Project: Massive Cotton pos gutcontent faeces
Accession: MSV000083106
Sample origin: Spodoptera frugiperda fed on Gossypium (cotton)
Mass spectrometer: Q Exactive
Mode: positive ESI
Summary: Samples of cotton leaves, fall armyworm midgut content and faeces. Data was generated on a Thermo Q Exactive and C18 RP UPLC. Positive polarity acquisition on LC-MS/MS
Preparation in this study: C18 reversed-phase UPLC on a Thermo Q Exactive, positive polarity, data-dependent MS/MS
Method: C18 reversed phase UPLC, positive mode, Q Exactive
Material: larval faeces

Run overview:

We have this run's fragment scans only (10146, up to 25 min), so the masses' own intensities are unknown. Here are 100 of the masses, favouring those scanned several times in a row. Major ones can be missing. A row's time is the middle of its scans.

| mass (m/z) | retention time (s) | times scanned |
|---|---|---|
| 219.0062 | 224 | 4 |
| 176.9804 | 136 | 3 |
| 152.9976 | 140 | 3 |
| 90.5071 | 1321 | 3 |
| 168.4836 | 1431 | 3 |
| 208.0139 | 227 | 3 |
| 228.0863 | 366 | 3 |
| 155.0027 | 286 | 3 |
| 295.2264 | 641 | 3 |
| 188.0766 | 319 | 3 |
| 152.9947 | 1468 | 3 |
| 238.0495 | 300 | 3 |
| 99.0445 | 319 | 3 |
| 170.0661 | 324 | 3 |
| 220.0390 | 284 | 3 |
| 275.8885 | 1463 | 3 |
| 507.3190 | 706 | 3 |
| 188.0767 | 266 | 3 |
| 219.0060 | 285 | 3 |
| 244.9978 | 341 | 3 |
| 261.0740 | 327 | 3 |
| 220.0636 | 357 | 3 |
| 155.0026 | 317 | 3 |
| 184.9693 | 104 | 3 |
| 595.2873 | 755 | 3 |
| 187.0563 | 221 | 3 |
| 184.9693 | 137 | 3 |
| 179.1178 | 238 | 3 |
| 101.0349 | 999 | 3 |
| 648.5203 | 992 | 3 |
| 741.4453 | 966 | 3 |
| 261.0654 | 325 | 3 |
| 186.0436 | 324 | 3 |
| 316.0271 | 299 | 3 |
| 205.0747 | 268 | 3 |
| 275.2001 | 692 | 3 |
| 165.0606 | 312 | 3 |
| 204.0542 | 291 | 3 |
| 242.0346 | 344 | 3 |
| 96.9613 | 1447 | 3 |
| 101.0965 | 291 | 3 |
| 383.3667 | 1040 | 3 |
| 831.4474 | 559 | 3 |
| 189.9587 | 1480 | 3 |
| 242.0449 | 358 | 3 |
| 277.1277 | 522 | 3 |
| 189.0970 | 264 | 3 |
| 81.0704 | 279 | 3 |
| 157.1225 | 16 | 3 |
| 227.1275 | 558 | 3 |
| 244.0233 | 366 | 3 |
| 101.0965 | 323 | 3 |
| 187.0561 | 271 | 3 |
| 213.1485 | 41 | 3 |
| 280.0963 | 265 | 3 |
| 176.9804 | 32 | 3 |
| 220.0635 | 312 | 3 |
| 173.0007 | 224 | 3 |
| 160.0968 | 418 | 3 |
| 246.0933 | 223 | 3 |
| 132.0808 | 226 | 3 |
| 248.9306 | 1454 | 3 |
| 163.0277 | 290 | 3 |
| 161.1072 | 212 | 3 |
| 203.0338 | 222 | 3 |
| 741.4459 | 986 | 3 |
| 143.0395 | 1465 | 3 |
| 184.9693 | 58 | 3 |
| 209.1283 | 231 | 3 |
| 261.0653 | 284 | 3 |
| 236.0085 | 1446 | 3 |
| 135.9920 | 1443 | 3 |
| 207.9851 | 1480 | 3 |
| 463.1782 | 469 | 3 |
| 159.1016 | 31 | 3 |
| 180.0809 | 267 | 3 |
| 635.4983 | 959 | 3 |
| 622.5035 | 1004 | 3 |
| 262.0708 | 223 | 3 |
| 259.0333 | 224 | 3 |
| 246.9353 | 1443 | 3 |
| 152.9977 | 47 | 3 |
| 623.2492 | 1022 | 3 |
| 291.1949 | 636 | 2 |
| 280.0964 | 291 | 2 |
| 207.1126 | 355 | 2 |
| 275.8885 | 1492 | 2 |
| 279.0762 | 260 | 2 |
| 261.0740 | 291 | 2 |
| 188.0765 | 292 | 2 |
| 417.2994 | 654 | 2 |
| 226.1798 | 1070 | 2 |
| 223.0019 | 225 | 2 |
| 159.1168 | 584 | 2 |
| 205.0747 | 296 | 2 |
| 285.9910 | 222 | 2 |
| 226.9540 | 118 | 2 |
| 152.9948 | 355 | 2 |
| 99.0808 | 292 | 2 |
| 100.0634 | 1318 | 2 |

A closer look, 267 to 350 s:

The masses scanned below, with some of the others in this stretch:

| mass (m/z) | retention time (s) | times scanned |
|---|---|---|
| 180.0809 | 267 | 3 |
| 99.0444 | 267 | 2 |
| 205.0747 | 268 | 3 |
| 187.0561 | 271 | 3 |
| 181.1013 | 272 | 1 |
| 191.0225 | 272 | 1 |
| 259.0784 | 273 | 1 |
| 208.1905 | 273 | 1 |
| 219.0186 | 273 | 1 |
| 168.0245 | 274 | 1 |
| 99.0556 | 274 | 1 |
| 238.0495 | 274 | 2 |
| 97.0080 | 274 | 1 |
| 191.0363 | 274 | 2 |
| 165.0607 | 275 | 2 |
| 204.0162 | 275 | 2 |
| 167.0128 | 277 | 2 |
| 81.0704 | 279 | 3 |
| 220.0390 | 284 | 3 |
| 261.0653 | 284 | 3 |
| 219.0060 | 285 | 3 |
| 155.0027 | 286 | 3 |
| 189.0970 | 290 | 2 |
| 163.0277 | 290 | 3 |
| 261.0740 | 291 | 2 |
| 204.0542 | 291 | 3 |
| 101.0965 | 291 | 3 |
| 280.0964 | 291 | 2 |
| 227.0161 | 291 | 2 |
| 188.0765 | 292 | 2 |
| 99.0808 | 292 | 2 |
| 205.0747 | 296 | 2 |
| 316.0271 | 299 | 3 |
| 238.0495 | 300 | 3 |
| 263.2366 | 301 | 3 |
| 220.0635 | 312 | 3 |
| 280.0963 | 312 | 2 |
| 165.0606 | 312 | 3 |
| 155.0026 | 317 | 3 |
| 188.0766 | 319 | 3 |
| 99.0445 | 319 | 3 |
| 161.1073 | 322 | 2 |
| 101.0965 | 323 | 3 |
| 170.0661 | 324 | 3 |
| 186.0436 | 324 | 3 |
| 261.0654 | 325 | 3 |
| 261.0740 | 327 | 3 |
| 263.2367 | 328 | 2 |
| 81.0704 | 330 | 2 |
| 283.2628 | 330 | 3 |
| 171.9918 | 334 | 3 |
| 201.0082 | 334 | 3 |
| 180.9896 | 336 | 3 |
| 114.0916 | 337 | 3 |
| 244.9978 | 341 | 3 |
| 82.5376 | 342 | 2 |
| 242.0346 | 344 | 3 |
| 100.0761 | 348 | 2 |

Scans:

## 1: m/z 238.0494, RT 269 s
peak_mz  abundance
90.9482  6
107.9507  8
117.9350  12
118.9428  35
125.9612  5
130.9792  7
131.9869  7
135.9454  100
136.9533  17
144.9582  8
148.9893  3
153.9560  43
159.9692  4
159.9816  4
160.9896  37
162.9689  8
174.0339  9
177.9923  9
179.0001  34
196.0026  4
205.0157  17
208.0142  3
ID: Likely inorganic or metal-containing ion. Estimated probability 0.80.

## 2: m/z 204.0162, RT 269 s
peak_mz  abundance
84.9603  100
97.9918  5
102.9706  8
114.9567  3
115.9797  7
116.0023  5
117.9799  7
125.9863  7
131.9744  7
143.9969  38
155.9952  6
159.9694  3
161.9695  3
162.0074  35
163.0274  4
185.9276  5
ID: Likely inorganic or metal-containing ion. Estimated probability 0.80.

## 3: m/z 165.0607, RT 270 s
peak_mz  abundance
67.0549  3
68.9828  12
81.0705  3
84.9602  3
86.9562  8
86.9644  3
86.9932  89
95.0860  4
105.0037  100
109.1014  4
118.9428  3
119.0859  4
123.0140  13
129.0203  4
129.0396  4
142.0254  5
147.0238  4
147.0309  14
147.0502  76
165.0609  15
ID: Mass differences fit H2O to 147.0502, C3H6 to 123.0140. No formula scored well. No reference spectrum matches.

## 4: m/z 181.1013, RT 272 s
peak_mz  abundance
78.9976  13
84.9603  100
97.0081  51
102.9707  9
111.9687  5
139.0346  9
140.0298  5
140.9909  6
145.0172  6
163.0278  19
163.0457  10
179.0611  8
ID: Probably not a sample metabolite as such: calcium adduct ion, CaC8H17N2+. Estimated probability 0.68.

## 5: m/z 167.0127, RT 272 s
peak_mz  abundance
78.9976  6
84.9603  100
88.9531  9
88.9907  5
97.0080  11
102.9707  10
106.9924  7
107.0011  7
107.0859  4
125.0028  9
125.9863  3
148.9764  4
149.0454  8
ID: Probably not a sample metabolite as such: calcium adduct ion, CaC5H7N2O2+. Estimated probability 0.51.

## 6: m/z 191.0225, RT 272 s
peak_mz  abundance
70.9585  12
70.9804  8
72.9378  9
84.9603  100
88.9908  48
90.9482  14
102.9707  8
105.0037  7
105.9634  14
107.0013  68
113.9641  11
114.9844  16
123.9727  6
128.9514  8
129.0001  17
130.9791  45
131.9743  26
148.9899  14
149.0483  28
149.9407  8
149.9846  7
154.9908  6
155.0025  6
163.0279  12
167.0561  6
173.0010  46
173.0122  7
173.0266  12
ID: Probably not a sample metabolite as such: calcium adduct ion, CaC6H10NO2Na+. Estimated probability 0.73.

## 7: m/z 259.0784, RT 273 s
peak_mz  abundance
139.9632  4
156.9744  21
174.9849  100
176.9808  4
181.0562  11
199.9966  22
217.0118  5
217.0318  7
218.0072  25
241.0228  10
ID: Tentative formulas, best first: C15H15O2S+ 0.11. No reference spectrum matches.

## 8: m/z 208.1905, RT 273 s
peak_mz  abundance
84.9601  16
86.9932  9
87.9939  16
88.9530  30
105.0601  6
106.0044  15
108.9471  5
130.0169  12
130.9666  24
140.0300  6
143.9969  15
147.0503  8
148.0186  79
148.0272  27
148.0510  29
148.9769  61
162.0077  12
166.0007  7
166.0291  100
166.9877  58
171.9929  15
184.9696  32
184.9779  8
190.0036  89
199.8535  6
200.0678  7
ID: Likely inorganic or metal-containing ion. This scan alone may not settle the call. Estimated probability 0.78.

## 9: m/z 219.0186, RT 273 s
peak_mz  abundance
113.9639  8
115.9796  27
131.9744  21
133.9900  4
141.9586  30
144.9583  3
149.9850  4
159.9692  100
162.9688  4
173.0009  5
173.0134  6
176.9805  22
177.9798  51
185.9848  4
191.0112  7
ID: Likely inorganic or metal-containing ion. Estimated probability 0.80.

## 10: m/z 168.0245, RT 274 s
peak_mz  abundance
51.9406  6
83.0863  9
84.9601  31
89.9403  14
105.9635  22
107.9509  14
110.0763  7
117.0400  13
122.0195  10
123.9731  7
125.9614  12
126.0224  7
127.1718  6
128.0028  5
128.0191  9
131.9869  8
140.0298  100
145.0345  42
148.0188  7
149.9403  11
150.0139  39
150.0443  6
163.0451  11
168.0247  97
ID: Mass differences fit H2O to 150.0139, CO to 140.0298, CH2O2 to 122.0195. No formula scored well. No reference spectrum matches.

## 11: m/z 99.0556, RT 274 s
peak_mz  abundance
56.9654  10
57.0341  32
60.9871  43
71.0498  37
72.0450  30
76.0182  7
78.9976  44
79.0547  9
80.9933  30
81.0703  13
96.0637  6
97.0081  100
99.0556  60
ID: Ion formula probably C4H7N2O+. This spectrum alone may not be enough to confirm it.

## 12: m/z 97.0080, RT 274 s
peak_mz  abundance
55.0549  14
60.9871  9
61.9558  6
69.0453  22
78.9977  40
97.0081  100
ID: Mass differences fit H2O to 78.9977, 2 H2O to 60.9871. No formula scored well. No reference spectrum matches.

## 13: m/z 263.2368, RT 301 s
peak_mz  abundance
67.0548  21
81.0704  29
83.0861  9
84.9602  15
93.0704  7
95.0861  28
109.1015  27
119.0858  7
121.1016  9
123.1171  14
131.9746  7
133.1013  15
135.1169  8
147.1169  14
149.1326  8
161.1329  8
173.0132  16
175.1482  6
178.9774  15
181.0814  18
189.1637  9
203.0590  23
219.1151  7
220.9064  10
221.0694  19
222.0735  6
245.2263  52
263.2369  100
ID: The ion is C18H31O+. Estimated probability 1.00.
Annotated peaks:
  m/z 67.0548 C5H7+
  m/z 81.0704 C6H9+
  m/z 83.0861 C6H11+
  m/z 93.0704 C7H9+
  m/z 95.0861 C7H11+
  m/z 109.1015 C8H13+
  m/z 119.0858 C9H11+
  m/z 121.1016 C9H13+
  m/z 123.1171 C9H15+
  m/z 133.1013 C10H13+
  m/z 135.1169 C10H15+
  m/z 147.1169 C11H15+
  m/z 149.1326 C11H17+
  m/z 161.1329 C12H17+
  m/z 175.1482 C13H19+ loss of C5H12O
  m/z 189.1637 C14H21+ loss of C4H10O
  m/z 245.2263 C18H29+ loss of H2O
  m/z 263.2369 C18H31O+ precursor

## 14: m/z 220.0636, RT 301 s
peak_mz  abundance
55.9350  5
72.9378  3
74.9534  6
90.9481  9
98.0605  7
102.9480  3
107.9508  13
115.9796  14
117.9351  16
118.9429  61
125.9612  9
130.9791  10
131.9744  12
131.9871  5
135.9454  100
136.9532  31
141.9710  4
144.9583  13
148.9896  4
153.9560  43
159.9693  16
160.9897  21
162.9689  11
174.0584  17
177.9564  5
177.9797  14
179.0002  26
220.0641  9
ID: Ion formula probably C8H14NO4S+. This spectrum alone may not be enough to confirm it. Some main peaks are unassigned, so the spectrum may be mixed.

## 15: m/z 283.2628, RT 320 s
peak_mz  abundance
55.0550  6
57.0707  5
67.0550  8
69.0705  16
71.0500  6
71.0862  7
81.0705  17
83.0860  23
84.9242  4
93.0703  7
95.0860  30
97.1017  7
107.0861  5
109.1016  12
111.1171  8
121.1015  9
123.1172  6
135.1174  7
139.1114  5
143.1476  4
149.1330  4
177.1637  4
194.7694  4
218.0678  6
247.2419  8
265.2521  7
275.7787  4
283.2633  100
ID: C18H35O2+; most likely C18H34O2 as [M+H]+. No structure assigned. Estimated probability 0.78.
Annotated peaks:
  m/z 55.0550 C4H7+
  m/z 57.0707 C4H9+
  m/z 67.0550 C5H7+
  m/z 69.0705 C5H9+
  m/z 71.0500 C4H7O+
  m/z 71.0862 C5H11+
  m/z 81.0705 C6H9+
  m/z 83.0860 C6H11+
  m/z 93.0703 C7H9+
  m/z 95.0860 C7H11+
  m/z 97.1017 C7H13+
  m/z 107.0861 C8H11+
  m/z 109.1016 C8H13+
  m/z 111.1171 C8H15+
  m/z 121.1015 C9H13+
  m/z 123.1172 C9H15+
  m/z 135.1174 C10H15+
  m/z 139.1114 C9H15O+
  m/z 149.1330 C11H17+
  m/z 247.2419 C18H31+ loss of 2 H2O
  m/z 283.2633 C18H35O2+ precursor

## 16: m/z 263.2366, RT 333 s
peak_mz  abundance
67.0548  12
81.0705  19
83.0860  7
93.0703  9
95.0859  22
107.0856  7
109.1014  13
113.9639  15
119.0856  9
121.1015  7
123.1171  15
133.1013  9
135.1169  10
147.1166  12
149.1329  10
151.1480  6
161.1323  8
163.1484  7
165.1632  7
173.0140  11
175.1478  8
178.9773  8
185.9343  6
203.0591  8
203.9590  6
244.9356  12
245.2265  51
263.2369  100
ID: C18H31O+; most likely C18H32O2 as [M+H-H2O]+. No structure assigned. Estimated probability 0.76. Class: Fatty Acyls.
Annotated peaks:
  m/z 67.0548 C5H7+
  m/z 81.0705 C6H9+
  m/z 83.0860 C6H11+
  m/z 93.0703 C7H9+
  m/z 95.0859 C7H11+
  m/z 107.0856 C8H11+
  m/z 109.1014 C8H13+
  m/z 119.0856 C9H11+
  m/z 121.1015 C9H13+
  m/z 123.1171 C9H15+
  m/z 133.1013 C10H13+
  m/z 135.1169 C10H15+
  m/z 147.1166 C11H15+
  m/z 149.1329 C11H17+
  m/z 151.1480 C11H19+
  m/z 161.1323 C12H17+
  m/z 163.1484 C12H19+
  m/z 165.1632 C12H21+ loss of C6H10O
  m/z 175.1478 C13H19+ loss of C5H12O
  m/z 245.2265 C18H29+ loss of H2O
  m/z 263.2369 C18H31O+ precursor

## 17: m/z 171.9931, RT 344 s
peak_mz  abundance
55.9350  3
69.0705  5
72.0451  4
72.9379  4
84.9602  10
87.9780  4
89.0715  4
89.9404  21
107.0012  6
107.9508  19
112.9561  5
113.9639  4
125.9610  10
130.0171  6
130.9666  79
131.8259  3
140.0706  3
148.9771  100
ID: Likely inorganic or metal-containing ion. Estimated probability 0.80.

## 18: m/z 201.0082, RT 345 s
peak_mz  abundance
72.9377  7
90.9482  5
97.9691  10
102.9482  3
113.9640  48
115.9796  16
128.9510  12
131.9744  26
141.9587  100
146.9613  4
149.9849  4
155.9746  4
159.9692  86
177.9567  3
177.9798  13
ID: Likely inorganic or metal-containing ion. Estimated probability 0.80.

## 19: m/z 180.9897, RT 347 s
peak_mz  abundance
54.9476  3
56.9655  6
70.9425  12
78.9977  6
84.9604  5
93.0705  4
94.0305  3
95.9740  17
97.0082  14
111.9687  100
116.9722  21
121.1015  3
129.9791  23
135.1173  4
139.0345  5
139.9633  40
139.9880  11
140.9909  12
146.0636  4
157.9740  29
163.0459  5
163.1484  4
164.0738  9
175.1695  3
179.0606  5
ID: Likely inorganic or metal-containing ion. Estimated probability 0.80.

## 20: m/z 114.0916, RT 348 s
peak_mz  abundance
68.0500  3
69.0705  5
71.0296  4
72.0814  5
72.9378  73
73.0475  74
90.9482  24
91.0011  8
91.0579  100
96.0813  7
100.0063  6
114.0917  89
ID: The ion is C6H12NO+. This scan alone may not settle the call. Some main peaks are unassigned, so the spectrum may be mixed.

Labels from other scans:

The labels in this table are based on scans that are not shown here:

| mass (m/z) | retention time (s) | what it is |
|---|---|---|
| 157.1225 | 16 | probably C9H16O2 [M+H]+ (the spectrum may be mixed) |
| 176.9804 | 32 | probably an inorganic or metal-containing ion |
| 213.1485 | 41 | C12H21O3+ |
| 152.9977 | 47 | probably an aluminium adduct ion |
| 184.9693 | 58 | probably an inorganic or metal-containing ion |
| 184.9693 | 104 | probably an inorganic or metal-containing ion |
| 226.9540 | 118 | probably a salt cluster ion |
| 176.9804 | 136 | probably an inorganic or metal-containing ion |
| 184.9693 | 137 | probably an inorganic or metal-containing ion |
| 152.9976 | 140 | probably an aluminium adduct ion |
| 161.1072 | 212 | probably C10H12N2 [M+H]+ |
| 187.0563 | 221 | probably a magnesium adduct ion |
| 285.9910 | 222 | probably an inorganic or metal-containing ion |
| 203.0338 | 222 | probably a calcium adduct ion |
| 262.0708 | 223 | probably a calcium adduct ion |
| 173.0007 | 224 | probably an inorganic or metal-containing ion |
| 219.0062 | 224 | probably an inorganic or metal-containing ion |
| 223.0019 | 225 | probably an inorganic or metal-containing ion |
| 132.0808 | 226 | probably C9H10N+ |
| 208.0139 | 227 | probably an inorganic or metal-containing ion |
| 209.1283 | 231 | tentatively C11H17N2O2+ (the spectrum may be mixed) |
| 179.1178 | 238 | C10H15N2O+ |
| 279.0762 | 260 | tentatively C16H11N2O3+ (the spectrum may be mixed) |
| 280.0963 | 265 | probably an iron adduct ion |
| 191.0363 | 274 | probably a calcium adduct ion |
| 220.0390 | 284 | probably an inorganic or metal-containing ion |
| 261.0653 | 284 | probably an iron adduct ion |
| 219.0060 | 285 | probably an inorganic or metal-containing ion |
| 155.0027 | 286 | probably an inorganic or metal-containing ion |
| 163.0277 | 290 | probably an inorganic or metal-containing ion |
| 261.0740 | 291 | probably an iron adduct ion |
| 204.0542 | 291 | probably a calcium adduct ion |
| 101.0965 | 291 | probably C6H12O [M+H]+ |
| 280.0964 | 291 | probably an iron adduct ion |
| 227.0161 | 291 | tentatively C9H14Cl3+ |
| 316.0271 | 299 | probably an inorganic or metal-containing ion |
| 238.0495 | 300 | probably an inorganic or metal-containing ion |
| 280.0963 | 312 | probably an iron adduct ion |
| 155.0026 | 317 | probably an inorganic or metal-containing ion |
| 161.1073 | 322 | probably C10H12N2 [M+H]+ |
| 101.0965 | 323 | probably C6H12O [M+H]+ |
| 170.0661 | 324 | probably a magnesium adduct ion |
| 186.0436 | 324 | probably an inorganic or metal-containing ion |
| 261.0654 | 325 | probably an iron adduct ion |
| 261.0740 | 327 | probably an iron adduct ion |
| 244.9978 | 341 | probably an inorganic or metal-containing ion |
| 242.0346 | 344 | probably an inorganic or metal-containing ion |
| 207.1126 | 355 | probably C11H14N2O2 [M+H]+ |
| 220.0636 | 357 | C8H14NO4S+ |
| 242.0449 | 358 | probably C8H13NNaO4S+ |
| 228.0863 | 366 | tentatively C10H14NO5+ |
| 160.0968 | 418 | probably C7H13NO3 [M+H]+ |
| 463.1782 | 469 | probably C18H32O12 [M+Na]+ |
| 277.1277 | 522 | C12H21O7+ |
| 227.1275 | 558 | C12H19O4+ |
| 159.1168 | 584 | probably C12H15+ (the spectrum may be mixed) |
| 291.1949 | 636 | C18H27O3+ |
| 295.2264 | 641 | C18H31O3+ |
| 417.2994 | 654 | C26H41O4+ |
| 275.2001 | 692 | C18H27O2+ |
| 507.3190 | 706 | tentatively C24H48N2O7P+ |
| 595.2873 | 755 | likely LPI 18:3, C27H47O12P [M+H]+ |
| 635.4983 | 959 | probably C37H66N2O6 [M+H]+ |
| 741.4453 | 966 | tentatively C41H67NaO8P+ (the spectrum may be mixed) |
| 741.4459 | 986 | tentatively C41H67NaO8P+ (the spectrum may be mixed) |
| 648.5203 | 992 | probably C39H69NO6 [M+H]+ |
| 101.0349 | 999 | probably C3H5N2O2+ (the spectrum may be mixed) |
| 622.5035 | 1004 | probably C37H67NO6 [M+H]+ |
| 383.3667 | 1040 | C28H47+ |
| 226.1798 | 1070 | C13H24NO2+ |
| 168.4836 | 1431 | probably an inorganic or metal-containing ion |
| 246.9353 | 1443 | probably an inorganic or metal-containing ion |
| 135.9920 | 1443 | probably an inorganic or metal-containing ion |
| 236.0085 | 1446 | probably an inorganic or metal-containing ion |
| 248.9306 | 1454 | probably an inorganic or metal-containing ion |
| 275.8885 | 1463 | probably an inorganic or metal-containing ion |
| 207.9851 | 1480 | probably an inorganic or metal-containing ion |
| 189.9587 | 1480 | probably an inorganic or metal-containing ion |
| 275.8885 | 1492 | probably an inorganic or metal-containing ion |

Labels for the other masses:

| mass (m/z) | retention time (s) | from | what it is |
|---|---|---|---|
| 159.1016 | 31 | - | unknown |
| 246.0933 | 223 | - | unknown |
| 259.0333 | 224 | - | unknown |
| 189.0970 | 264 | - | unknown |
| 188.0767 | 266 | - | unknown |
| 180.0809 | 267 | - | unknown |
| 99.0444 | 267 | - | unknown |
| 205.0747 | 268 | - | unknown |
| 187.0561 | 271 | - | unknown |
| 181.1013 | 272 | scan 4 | probably a calcium adduct ion |
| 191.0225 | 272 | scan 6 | probably a calcium adduct ion |
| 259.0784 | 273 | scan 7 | unknown |
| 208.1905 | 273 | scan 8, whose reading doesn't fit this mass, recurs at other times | unknown (perhaps background, or a peak's tail) |
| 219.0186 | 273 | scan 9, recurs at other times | probably an inorganic or metal-containing ion (perhaps background, or a peak's tail) |
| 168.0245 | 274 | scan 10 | unknown |
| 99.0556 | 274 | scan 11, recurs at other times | tentatively C4H7N2O+ (perhaps background, or a peak's tail) |
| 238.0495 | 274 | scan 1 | probably an inorganic or metal-containing ion |
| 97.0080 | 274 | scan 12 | unknown |
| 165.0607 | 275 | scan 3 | unknown |
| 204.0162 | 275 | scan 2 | probably an inorganic or metal-containing ion |
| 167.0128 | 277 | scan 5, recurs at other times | probably a calcium adduct ion (perhaps background, or a peak's tail) |
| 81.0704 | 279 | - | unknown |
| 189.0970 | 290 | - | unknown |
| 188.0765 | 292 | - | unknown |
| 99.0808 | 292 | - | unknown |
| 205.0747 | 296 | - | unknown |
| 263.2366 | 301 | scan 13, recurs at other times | C18H31O+ (perhaps background, or a peak's tail) |
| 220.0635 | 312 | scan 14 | tentatively C8H14NO4S+ (the spectrum may be mixed) |
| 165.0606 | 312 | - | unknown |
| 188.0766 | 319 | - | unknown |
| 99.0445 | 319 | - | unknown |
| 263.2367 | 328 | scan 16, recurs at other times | probably C18H32O2 [M+H-H2O]+ (perhaps background, or a peak's tail) |
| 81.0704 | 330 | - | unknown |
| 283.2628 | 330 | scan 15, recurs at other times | probably C18H34O2 [M+H]+ (perhaps background, or a peak's tail) |
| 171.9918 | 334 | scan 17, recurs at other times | probably an inorganic or metal-containing ion (perhaps background, or a peak's tail) |
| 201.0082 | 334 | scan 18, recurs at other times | probably an inorganic or metal-containing ion (perhaps background, or a peak's tail) |
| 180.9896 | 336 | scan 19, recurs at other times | probably an inorganic or metal-containing ion (perhaps background, or a peak's tail) |
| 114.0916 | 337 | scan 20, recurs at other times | probably C6H12NO+ (the spectrum may be mixed) (perhaps background, or a peak's tail) |
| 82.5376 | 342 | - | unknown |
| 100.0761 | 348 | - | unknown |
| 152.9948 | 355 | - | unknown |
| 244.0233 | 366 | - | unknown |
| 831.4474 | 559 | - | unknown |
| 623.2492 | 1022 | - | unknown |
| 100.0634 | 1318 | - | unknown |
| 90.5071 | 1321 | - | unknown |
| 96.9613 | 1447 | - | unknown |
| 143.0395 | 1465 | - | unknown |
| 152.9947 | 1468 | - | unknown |